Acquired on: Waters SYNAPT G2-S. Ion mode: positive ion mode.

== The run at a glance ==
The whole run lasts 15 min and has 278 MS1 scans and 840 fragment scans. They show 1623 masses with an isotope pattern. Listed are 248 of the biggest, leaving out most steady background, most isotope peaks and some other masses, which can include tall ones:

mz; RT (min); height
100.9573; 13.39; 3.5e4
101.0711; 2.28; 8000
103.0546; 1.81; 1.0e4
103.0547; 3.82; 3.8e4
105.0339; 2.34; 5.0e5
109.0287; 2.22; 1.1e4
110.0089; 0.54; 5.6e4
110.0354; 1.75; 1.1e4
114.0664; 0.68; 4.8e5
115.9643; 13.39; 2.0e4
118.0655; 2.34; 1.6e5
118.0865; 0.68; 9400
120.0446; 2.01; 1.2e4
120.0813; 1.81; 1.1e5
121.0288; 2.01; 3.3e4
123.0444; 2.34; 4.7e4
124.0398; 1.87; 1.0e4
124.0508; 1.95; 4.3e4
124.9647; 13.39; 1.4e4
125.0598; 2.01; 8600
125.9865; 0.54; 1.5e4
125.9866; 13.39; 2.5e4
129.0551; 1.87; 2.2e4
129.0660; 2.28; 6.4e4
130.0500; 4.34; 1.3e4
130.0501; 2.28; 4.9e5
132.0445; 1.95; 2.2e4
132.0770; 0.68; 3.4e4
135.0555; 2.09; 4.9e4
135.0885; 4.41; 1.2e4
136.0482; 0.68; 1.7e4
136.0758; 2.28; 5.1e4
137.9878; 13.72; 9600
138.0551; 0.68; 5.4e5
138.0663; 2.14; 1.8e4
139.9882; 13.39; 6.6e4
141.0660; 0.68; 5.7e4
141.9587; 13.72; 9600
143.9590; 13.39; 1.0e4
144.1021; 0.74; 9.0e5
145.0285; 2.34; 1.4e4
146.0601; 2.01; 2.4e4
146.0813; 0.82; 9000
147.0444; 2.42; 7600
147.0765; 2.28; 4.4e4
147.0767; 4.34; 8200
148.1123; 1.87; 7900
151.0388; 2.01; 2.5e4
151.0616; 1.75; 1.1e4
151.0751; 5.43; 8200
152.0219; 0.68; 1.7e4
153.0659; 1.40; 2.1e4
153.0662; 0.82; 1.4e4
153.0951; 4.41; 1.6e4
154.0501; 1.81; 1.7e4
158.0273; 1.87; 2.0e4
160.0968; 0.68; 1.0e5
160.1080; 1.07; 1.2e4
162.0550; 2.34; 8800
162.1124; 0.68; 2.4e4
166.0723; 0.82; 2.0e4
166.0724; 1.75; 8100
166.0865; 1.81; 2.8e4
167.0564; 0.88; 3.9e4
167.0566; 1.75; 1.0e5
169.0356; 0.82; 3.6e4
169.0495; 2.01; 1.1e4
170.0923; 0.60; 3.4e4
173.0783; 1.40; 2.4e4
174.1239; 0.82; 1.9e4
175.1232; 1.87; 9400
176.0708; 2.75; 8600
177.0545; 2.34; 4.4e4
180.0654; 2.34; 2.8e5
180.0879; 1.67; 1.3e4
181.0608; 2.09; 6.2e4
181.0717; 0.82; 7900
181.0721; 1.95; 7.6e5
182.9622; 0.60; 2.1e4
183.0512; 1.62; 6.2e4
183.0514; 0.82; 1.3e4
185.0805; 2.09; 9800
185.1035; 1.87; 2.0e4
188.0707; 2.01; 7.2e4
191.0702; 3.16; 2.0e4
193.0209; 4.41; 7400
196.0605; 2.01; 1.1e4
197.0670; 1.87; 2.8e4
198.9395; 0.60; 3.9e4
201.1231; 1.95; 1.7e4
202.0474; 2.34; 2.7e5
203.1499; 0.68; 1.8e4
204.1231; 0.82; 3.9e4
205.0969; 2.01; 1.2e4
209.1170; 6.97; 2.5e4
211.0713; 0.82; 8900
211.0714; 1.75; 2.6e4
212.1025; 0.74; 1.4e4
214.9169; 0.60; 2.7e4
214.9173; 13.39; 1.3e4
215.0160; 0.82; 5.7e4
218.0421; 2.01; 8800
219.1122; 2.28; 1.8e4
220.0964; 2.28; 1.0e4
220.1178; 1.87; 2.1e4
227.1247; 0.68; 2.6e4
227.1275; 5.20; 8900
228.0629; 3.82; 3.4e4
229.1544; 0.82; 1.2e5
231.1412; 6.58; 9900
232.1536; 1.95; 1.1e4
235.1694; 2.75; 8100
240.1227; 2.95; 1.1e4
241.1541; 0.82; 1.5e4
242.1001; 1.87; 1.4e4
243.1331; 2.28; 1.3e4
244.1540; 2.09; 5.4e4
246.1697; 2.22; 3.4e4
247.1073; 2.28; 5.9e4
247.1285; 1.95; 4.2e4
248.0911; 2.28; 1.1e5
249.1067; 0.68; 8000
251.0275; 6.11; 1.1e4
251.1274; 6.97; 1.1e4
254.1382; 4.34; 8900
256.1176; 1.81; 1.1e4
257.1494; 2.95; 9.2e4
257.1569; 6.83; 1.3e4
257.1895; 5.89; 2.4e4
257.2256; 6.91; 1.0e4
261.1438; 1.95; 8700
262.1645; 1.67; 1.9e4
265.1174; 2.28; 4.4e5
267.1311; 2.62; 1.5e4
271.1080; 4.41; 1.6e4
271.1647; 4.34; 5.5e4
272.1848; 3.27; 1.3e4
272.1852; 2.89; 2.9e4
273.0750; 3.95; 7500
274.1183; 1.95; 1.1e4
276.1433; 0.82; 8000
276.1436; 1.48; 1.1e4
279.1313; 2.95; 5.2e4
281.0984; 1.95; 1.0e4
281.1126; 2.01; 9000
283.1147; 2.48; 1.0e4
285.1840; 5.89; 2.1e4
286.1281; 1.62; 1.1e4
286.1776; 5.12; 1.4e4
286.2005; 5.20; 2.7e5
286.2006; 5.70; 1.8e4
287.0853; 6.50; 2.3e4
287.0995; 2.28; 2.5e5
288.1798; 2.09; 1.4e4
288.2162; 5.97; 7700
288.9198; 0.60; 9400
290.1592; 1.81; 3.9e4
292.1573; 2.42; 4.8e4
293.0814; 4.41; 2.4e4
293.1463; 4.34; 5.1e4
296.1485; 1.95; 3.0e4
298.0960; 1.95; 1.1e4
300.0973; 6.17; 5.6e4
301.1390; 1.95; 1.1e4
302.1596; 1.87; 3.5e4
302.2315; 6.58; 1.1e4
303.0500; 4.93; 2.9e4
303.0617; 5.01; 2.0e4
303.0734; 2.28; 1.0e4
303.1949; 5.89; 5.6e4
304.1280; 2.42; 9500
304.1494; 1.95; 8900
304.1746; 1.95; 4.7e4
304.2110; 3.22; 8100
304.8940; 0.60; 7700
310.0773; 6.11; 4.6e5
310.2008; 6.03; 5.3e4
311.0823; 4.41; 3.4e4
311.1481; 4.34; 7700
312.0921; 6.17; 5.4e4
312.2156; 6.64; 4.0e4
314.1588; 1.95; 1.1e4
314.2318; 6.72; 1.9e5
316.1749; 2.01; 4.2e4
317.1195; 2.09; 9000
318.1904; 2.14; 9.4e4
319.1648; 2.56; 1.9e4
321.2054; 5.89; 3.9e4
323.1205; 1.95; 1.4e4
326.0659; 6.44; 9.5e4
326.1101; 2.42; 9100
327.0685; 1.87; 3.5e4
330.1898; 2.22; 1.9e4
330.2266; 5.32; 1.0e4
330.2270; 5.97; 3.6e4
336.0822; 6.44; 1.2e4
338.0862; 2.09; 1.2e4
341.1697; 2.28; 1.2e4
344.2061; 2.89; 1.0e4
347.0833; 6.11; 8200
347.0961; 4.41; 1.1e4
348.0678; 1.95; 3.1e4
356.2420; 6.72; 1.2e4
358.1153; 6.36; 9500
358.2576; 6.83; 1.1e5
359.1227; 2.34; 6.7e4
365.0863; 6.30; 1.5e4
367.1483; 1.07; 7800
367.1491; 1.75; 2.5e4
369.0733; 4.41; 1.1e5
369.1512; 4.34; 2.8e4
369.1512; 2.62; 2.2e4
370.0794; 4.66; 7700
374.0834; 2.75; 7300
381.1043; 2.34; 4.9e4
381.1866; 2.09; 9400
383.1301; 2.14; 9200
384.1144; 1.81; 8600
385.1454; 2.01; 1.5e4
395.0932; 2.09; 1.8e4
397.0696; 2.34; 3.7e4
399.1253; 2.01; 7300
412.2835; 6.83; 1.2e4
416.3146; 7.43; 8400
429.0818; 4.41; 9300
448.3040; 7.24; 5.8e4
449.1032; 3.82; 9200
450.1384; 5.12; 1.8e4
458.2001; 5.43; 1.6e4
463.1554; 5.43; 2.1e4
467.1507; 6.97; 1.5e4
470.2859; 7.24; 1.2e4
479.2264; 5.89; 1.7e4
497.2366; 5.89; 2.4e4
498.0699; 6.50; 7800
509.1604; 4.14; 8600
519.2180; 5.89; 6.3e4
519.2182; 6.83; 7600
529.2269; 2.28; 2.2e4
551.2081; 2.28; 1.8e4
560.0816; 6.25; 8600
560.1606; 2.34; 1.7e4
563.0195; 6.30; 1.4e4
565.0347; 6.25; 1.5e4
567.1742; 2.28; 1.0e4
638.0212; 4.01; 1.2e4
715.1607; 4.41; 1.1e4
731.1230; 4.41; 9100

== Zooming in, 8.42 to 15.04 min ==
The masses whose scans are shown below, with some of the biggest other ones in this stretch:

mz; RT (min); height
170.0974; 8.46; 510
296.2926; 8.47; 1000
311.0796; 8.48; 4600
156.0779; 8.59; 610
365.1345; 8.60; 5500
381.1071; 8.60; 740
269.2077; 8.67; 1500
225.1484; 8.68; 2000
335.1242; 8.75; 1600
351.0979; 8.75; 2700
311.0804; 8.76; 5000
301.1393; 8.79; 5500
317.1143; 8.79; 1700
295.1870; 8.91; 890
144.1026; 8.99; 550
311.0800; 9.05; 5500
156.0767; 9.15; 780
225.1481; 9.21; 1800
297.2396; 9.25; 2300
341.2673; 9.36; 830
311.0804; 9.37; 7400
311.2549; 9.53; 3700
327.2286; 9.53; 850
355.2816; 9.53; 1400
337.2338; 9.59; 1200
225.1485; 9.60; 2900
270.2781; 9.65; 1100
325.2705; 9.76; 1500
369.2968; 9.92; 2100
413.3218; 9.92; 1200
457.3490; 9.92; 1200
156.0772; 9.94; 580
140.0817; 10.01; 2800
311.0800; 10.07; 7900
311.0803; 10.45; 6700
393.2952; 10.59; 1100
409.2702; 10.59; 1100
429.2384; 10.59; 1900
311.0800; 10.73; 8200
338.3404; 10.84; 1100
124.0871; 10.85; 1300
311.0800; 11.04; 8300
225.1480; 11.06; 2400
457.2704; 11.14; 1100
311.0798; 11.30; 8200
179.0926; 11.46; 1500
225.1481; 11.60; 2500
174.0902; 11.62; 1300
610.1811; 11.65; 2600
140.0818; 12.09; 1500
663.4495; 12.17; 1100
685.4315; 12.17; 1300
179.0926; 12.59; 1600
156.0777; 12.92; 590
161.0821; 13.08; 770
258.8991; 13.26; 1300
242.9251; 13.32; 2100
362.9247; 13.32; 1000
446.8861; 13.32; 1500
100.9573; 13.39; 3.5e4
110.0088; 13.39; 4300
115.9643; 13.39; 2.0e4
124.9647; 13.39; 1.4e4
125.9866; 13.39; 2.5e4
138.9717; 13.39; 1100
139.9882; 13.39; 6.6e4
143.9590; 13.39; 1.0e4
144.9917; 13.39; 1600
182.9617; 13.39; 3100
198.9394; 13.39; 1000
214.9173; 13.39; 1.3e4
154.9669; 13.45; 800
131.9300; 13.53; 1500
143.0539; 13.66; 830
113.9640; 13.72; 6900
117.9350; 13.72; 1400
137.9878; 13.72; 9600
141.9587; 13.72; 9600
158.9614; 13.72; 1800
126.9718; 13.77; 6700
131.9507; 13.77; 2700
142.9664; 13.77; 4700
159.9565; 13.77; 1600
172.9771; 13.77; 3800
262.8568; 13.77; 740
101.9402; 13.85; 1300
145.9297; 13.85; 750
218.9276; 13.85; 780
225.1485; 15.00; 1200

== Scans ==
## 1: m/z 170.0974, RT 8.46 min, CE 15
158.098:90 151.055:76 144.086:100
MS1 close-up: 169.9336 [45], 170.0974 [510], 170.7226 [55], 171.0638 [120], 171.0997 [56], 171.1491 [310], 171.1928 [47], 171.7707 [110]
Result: The ion is C12H12N+. A better scan would help confirm this. Some main peaks are unassigned, so the spectrum may be mixed. The spectrum may be mixed.

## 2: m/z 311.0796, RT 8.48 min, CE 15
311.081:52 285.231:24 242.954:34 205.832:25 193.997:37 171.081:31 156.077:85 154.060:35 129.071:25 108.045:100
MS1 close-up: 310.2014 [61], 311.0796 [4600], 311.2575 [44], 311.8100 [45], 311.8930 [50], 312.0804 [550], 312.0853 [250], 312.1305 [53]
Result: [M+H]+ of C12H14N4O4S; best candidate, uncertain: Sulfadimethoxine, COc1cc(NS(=O)(=O)c2ccc(N)cc2)nc(OC)n1. Some main peaks are unassigned, so the spectrum may be mixed.

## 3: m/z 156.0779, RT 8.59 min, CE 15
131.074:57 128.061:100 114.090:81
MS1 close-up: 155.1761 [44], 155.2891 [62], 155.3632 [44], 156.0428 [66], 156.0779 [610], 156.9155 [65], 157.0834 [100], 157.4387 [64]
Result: The ion is C6H10N3O2+. Possibly formed in the source. Some main peaks are unassigned, so the spectrum may be mixed. The spectrum may be mixed.

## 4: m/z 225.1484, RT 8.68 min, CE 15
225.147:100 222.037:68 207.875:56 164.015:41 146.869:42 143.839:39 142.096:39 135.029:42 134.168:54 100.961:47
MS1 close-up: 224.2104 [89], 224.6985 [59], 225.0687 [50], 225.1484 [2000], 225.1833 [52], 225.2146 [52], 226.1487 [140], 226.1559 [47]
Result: Tentative composition C13H21O3+. Some main peaks are unassigned, so the spectrum may be mixed.

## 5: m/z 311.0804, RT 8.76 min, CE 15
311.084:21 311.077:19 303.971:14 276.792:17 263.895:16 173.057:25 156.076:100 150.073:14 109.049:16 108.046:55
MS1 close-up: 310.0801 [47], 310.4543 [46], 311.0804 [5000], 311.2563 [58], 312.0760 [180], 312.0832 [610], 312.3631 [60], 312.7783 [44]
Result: [M+H]+ of C12H14N4O4S; best candidate, uncertain: Sulfadimethoxine, COc1cc(NS(=O)(=O)c2ccc(N)cc2)nc(OC)n1.
Possible structures for C12H14N4O4S [M+H]+ (probability):
  Sulfadimethoxine, COc1cc(NS(=O)(=O)c2ccc(N)cc2)nc(OC)n1: 0.60
  Sulfadoxine, COc1ncnc(NS(=O)(=O)c2ccc(N)cc2)c1OC: 0.16
  sulphamoprine, COc1cc(OC)nc(NS(=O)(=O)c2ccc(N)cc2)n1: 0.04
  none of these: 0.20
Assigned peaks:
  108.046 C6H6NO+
  156.076 C6H10N3O2+
  173.057 C6H9N2O4+
  311.084 precursor

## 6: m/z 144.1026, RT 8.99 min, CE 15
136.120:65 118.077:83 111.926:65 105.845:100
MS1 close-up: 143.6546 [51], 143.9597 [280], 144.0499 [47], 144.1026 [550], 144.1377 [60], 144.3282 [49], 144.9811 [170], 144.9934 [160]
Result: Tentative composition C7H14NO2+. A better scan would help confirm this. Some main peaks are unassigned, so the spectrum may be mixed. The spectrum may be mixed.

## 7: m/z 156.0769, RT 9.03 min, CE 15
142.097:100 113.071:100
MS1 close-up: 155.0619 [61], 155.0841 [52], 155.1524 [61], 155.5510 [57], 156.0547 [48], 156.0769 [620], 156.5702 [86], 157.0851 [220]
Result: Tentative composition C6H10N3O2+. Possibly formed in the source. The spectrum may be mixed.
Assigned peaks:
  113.071 C5H9N2O+

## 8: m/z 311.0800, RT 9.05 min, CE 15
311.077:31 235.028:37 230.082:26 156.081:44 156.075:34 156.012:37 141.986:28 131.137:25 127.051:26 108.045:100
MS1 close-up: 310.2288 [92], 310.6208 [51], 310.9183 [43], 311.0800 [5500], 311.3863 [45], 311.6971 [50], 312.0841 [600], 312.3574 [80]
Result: Tentatively Sulfadimethoxine, COc1cc(NS(=O)(=O)c2ccc(N)cc2)nc(OC)n1 or a related isomer (C12H14N4O4S, [M+H]+).

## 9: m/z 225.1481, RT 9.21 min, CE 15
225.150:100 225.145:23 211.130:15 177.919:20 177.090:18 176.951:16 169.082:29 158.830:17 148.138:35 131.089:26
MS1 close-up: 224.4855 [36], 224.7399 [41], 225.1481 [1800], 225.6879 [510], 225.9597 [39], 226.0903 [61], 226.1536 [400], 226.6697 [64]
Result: Tentative composition C13H21O3+. A better scan would help confirm this. Some main peaks are unassigned, so the spectrum may be mixed.

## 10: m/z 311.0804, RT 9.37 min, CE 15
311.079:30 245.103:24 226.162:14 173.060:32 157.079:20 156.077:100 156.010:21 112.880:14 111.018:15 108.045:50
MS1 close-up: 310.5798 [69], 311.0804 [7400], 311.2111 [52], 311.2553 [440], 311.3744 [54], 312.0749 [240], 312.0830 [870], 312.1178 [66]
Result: Likely Sulfadimethoxine, COc1cc(NS(=O)(=O)c2ccc(N)cc2)nc(OC)n1 (C12H14N4O4S, [M+H]+).
Possible structures for C12H14N4O4S [M+H]+ (probability):
  Sulfadimethoxine, COc1cc(NS(=O)(=O)c2ccc(N)cc2)nc(OC)n1: 0.75
  Sulfadoxine, COc1ncnc(NS(=O)(=O)c2ccc(N)cc2)c1OC: 0.11
  sulphamoprine, COc1cc(OC)nc(NS(=O)(=O)c2ccc(N)cc2)n1: 0.08
  none of these: 0.06
Assigned peaks:
  108.045 C6H6NO+
  111.018 C4H3N2O2+
  156.077 C6H10N3O2+ from *Nc1cc(OC)nc(OC)n1
  245.103 C12H13N4O2+
  311.079 precursor

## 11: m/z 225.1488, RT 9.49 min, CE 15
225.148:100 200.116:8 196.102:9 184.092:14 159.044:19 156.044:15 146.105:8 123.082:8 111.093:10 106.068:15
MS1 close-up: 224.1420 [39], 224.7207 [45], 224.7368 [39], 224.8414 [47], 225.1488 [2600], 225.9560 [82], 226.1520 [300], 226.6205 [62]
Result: Tentative composition C13H21O3+. A better scan would help confirm this.

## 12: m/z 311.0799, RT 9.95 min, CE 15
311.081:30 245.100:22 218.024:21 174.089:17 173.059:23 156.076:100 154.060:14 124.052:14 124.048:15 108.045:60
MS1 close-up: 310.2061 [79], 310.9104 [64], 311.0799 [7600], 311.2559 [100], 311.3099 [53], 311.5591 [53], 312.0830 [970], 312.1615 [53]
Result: Likely Sulfadimethoxine, COc1cc(NS(=O)(=O)c2ccc(N)cc2)nc(OC)n1 (C12H14N4O4S, [M+H]+).
Possible structures for C12H14N4O4S [M+H]+ (probability):
  Sulfadimethoxine, COc1cc(NS(=O)(=O)c2ccc(N)cc2)nc(OC)n1: 0.77
  sulphamoprine, COc1cc(OC)nc(NS(=O)(=O)c2ccc(N)cc2)n1: 0.15
  Sulfadoxine, COc1ncnc(NS(=O)(=O)c2ccc(N)cc2)c1OC: 0.05
  none of these: 0.03
Assigned peaks:
  108.045 C6H6NO+
  154.060 C6H8N3O2+ from *Nc1cc(OC)nc(OC)n1
  156.076 C6H10N3O2+ from *Nc1cc(OC)nc(OC)n1
  218.024 C6H8N3O4S+ from *S(=O)(=O)Nc1cc(OC)nc(OC)n1
  311.081 precursor

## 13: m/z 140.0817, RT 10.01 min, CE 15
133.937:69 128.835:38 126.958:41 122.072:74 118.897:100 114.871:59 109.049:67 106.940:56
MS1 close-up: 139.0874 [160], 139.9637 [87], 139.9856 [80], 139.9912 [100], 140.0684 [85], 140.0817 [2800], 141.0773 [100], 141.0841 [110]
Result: Tentative composition C6H10N3O+. Some main peaks are unassigned, so the spectrum may be mixed.

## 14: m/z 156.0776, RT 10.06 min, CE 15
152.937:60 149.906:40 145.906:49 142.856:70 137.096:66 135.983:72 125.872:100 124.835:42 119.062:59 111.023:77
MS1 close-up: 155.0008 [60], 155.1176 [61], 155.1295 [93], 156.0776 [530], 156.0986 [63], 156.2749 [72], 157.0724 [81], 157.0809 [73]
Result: The ion is C6H10N3O2+. A better scan would help confirm this. Some main peaks are unassigned, so the spectrum may be mixed. The spectrum may be mixed.

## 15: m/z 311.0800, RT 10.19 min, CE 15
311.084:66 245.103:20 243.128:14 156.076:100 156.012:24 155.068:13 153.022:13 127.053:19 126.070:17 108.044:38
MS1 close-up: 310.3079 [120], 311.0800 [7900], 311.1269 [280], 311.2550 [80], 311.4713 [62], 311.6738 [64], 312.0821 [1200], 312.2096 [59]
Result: [M+H]+ of C12H14N4O4S; best candidate, uncertain: Sulfadimethoxine, COc1cc(NS(=O)(=O)c2ccc(N)cc2)nc(OC)n1.
Possible structures for C12H14N4O4S [M+H]+ (probability):
  Sulfadimethoxine, COc1cc(NS(=O)(=O)c2ccc(N)cc2)nc(OC)n1: 0.56
  Sulfadoxine, COc1ncnc(NS(=O)(=O)c2ccc(N)cc2)c1OC: 0.29
  sulphamoprine, COc1cc(OC)nc(NS(=O)(=O)c2ccc(N)cc2)n1: 0.07
  none of these: 0.08
Assigned peaks:
  108.044 C6H6NO+
  156.012 C6H6NO2S+
  156.076 C6H10N3O2+
  245.103 C12H13N4O2+
  311.084 precursor

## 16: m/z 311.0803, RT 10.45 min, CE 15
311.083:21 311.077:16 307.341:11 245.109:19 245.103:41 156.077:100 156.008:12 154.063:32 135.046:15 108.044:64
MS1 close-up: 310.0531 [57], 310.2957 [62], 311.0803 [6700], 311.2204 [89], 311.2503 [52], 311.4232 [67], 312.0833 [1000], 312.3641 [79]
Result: [M+H]+ of C12H14N4O4S; best candidate, uncertain: Sulfadimethoxine, COc1cc(NS(=O)(=O)c2ccc(N)cc2)nc(OC)n1.
Possible structures for C12H14N4O4S [M+H]+ (probability):
  Sulfadimethoxine, COc1cc(NS(=O)(=O)c2ccc(N)cc2)nc(OC)n1: 0.62
  sulphamoprine, COc1cc(OC)nc(NS(=O)(=O)c2ccc(N)cc2)n1: 0.12
  Sulfadoxine, COc1ncnc(NS(=O)(=O)c2ccc(N)cc2)c1OC: 0.12
  none of these: 0.14
Assigned peaks:
  108.044 C6H6NO+
  156.077 C6H10N3O2+
  245.103 C12H13N4O2+
  311.077 precursor
  311.083 precursor

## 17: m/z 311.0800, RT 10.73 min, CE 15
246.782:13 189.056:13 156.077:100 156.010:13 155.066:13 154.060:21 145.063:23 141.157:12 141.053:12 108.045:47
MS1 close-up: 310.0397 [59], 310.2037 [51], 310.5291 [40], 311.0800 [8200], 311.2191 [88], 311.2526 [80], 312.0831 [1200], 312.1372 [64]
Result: [M+H]+ of C12H14N4O4S; best candidate, uncertain: Sulfadimethoxine, COc1cc(NS(=O)(=O)c2ccc(N)cc2)nc(OC)n1.
Possible structures for C12H14N4O4S [M+H]+ (probability):
  Sulfadimethoxine, COc1cc(NS(=O)(=O)c2ccc(N)cc2)nc(OC)n1: 0.62
  Sulfadoxine, COc1ncnc(NS(=O)(=O)c2ccc(N)cc2)c1OC: 0.12
  sulphamoprine, COc1cc(OC)nc(NS(=O)(=O)c2ccc(N)cc2)n1: 0.10
  none of these: 0.16
Assigned peaks:
  108.045 C6H6NO+
  156.077 C6H10N3O2+

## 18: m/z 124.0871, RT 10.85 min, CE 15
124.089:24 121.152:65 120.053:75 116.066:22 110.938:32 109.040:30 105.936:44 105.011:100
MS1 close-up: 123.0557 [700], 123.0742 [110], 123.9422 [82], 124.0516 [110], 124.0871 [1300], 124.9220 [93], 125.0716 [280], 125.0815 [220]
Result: Tentative composition C6H10N3+. A better scan would help confirm this. Some main peaks are unassigned, so the spectrum may be mixed. The spectrum may be mixed.

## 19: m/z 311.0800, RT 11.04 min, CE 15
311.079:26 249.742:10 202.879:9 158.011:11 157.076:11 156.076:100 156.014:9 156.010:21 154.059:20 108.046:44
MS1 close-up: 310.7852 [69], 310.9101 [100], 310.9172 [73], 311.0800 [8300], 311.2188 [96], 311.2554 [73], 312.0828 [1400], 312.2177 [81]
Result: [M+H]+ of C12H14N4O4S; best candidate, uncertain: Sulfadimethoxine, COc1cc(NS(=O)(=O)c2ccc(N)cc2)nc(OC)n1. Likely class: Benzene and substituted derivatives.
Possible structures for C12H14N4O4S [M+H]+ (probability):
  Sulfadimethoxine, COc1cc(NS(=O)(=O)c2ccc(N)cc2)nc(OC)n1: 0.62
  Sulfadoxine, COc1ncnc(NS(=O)(=O)c2ccc(N)cc2)c1OC: 0.12
  sulphamoprine, COc1cc(OC)nc(NS(=O)(=O)c2ccc(N)cc2)n1: 0.11
  none of these: 0.15
Assigned peaks:
  108.046 C6H6NO+
  156.076 C6H10N3O2+
  157.076 C10H9N2+
  311.079 precursor

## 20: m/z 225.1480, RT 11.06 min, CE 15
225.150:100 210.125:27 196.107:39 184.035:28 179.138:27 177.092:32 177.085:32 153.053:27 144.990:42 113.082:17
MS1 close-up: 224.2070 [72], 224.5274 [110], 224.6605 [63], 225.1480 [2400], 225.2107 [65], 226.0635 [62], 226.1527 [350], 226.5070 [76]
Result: Tentative composition C13H21O3+. A better scan would help confirm this.

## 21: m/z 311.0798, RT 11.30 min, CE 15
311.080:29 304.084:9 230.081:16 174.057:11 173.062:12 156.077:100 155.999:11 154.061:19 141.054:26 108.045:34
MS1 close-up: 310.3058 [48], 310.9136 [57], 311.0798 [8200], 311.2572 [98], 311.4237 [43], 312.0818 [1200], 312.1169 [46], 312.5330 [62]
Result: [M+H]+ of C12H14N4O4S; best candidate, uncertain: Sulfadimethoxine, COc1cc(NS(=O)(=O)c2ccc(N)cc2)nc(OC)n1.
Possible structures for C12H14N4O4S [M+H]+ (probability):
  Sulfadimethoxine, COc1cc(NS(=O)(=O)c2ccc(N)cc2)nc(OC)n1: 0.57
  Sulfadoxine, COc1ncnc(NS(=O)(=O)c2ccc(N)cc2)c1OC: 0.16
  sulphamoprine, COc1cc(OC)nc(NS(=O)(=O)c2ccc(N)cc2)n1: 0.07
  none of these: 0.20
Assigned peaks:
  108.045 C6H6NO+
  154.061 C6H8N3O2+
  156.077 C6H10N3O2+
  311.080 precursor

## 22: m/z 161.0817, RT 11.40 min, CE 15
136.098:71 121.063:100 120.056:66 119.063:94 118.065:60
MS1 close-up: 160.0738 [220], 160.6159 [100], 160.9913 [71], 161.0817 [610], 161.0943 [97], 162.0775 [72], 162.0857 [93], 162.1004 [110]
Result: Tentative composition C8H9N4+. The spectrum may be mixed.

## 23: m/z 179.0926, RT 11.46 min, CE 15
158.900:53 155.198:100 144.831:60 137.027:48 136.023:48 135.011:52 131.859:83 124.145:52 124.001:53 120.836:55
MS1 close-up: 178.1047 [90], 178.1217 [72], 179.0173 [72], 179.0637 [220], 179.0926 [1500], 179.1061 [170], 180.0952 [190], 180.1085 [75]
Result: Tentative composition C8H11N4O+. This ion alone may not settle the call. Some main peaks are unassigned, so the spectrum may be mixed.

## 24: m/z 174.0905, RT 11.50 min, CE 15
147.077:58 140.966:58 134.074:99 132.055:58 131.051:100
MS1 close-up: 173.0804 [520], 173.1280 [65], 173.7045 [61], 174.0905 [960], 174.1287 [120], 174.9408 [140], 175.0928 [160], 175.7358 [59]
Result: Tentative composition C11H12NO+. The spectrum may be mixed.
Assigned peaks:
  131.051 C9H7O+

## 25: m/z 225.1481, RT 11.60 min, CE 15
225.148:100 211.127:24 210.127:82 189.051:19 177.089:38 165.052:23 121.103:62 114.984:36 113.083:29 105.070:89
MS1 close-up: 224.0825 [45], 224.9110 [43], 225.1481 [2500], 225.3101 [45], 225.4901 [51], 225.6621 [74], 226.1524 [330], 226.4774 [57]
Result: Tentative composition C13H21O3+. Some main peaks are unassigned, so the spectrum may be mixed.

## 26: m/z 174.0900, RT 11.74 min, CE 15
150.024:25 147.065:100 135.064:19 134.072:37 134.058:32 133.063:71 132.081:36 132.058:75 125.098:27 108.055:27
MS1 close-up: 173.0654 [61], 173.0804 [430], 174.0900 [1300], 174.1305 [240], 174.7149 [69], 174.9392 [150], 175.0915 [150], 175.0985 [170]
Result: Unknown.

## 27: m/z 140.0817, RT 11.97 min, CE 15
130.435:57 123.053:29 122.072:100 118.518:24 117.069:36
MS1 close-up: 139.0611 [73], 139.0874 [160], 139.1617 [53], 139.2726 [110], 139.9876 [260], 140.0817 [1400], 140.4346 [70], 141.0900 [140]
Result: Likely formula C6H9N3O ([M+H]+, ion C6H10N3O+).

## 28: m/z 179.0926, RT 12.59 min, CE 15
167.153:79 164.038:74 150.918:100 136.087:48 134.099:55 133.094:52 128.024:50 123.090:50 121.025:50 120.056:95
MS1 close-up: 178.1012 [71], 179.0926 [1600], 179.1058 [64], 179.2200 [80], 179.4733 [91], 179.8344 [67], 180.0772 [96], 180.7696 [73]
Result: Tentative composition C8H11N4O+. This ion alone may not settle the call. Some main peaks are unassigned, so the spectrum may be mixed.

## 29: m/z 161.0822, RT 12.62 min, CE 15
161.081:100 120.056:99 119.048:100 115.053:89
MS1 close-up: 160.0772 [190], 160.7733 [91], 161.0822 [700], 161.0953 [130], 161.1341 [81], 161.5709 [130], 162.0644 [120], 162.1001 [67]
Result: Tentative composition C8H9N4+. The spectrum may be mixed.
Assigned peaks:
  120.056 C6H6N3+
  161.081 precursor

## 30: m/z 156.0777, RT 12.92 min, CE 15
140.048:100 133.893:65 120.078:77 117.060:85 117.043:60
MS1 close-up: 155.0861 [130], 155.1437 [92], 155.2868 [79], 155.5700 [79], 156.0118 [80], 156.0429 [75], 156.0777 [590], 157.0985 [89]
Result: Tentative composition C6H10N3O2+. A better scan would help confirm this. Some main peaks are unassigned, so the spectrum may be mixed. The spectrum may be mixed.

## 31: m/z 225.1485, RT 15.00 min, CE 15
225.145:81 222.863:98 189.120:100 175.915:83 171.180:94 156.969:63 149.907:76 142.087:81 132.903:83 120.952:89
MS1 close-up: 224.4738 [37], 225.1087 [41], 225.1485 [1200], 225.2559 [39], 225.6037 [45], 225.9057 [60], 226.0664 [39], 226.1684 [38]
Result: Tentative composition C13H21O3+. The call may need more than this one scan. Some main peaks are unassigned, so the spectrum may be mixed.

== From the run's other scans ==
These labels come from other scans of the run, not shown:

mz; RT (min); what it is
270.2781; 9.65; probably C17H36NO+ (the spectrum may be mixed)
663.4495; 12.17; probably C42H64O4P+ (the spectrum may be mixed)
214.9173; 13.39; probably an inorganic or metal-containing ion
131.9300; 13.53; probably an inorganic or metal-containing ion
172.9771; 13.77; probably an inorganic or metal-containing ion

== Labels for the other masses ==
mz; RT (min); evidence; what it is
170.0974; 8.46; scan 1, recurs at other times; probably C12H12N+ (the spectrum may be mixed) (perhaps background, or a peak's tail)
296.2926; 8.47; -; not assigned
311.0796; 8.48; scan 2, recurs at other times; tentatively Sulfadimethoxine, C12H14N4O4S [M+H]+ (the spectrum may be mixed), often an added standard (perhaps background, or a peak's tail)
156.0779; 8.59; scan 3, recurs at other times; probably C6H10N3O2+ (the spectrum may be mixed) (perhaps background, or a peak's tail)
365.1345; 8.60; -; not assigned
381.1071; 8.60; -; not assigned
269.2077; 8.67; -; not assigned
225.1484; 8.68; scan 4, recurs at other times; tentatively C13H21O3+ (the spectrum may be mixed) (perhaps background, or a peak's tail)
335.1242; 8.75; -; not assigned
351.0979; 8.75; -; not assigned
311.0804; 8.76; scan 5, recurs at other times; tentatively Sulfadimethoxine, C12H14N4O4S [M+H]+, often an added standard (perhaps background, or a peak's tail)
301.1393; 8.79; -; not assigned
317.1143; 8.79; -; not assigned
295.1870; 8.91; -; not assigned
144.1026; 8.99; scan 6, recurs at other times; tentatively C7H14NO2+ (the spectrum may be mixed) (perhaps background, or a peak's tail)
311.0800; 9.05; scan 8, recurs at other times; tentatively Sulfadimethoxine or an isomer, C12H14N4O4S [M+H]+, often an added standard (perhaps background, or a peak's tail)
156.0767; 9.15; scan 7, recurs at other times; tentatively C6H10N3O2+ (the spectrum may be mixed) (perhaps background, or a peak's tail)
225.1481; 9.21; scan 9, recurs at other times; tentatively C13H21O3+ (the spectrum may be mixed) (perhaps background, or a peak's tail)
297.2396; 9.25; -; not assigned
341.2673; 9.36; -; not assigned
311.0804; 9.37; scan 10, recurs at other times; likely Sulfadimethoxine, C12H14N4O4S [M+H]+, often an added standard (perhaps background, or a peak's tail)
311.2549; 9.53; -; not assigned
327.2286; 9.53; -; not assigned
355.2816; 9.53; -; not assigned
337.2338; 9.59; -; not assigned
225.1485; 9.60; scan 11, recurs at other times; tentatively C13H21O3+ (perhaps background, or a peak's tail)
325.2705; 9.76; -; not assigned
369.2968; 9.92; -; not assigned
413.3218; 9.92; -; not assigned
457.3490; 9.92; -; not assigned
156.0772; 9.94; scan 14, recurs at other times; probably C6H10N3O2+ (the spectrum may be mixed) (perhaps background, or a peak's tail)
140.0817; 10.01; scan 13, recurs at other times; tentatively C6H10N3O+ (the spectrum may be mixed) (perhaps background, or a peak's tail)
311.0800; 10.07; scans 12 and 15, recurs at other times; likely Sulfadimethoxine, C12H14N4O4S [M+H]+, often an added standard (perhaps background, or a peak's tail)
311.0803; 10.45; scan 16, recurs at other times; tentatively Sulfadimethoxine, C12H14N4O4S [M+H]+, often an added standard (perhaps background, or a peak's tail)
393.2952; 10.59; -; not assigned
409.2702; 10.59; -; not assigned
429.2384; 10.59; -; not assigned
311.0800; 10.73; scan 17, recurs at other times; tentatively Sulfadimethoxine, C12H14N4O4S [M+H]+, often an added standard (perhaps background, or a peak's tail)
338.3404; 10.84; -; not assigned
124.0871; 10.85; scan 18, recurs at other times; tentatively C6H10N3+ (the spectrum may be mixed) (perhaps background, or a peak's tail)
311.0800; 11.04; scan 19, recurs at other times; tentatively Sulfadimethoxine, C12H14N4O4S [M+H]+, often an added standard (perhaps background, or a peak's tail)
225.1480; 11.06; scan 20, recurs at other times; tentatively C13H21O3+ (perhaps background, or a peak's tail)
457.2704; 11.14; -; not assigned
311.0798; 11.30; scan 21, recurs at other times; tentatively Sulfadimethoxine, C12H14N4O4S [M+H]+, often an added standard (perhaps background, or a peak's tail)
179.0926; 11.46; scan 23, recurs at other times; tentatively C8H11N4O+ (the spectrum may be mixed) (perhaps background, or a peak's tail)
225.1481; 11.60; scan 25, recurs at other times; tentatively C13H21O3+ (the spectrum may be mixed) (perhaps background, or a peak's tail)
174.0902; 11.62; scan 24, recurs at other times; tentatively C11H12NO+ (the spectrum may be mixed) (perhaps background, or a peak's tail)
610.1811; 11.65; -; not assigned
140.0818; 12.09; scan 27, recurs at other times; probably C6H9N3O [M+H]+ (perhaps background, or a peak's tail)
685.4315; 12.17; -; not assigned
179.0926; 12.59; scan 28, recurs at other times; tentatively C8H11N4O+ (the spectrum may be mixed) (perhaps background, or a peak's tail)
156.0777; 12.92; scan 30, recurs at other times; tentatively C6H10N3O2+ (the spectrum may be mixed) (perhaps background, or a peak's tail)
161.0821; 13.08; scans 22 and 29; tentatively C8H9N4+ (the spectrum may be mixed)
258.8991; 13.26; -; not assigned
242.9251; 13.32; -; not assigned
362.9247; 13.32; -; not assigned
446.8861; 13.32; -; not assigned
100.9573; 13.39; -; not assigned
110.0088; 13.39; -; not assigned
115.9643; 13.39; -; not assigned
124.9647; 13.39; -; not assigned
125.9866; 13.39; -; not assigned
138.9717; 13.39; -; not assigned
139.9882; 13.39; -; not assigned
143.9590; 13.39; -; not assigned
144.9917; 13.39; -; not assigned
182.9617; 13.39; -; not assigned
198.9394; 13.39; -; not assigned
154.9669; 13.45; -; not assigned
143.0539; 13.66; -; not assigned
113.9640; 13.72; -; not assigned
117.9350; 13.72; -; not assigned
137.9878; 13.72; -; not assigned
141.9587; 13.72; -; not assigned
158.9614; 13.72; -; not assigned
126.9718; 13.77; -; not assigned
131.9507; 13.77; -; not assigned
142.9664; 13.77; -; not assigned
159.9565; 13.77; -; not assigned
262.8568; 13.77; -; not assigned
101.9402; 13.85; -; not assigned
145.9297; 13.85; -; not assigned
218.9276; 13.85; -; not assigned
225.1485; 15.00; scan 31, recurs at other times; tentatively C13H21O3+ (the spectrum may be mixed) (perhaps background, or a peak's tail)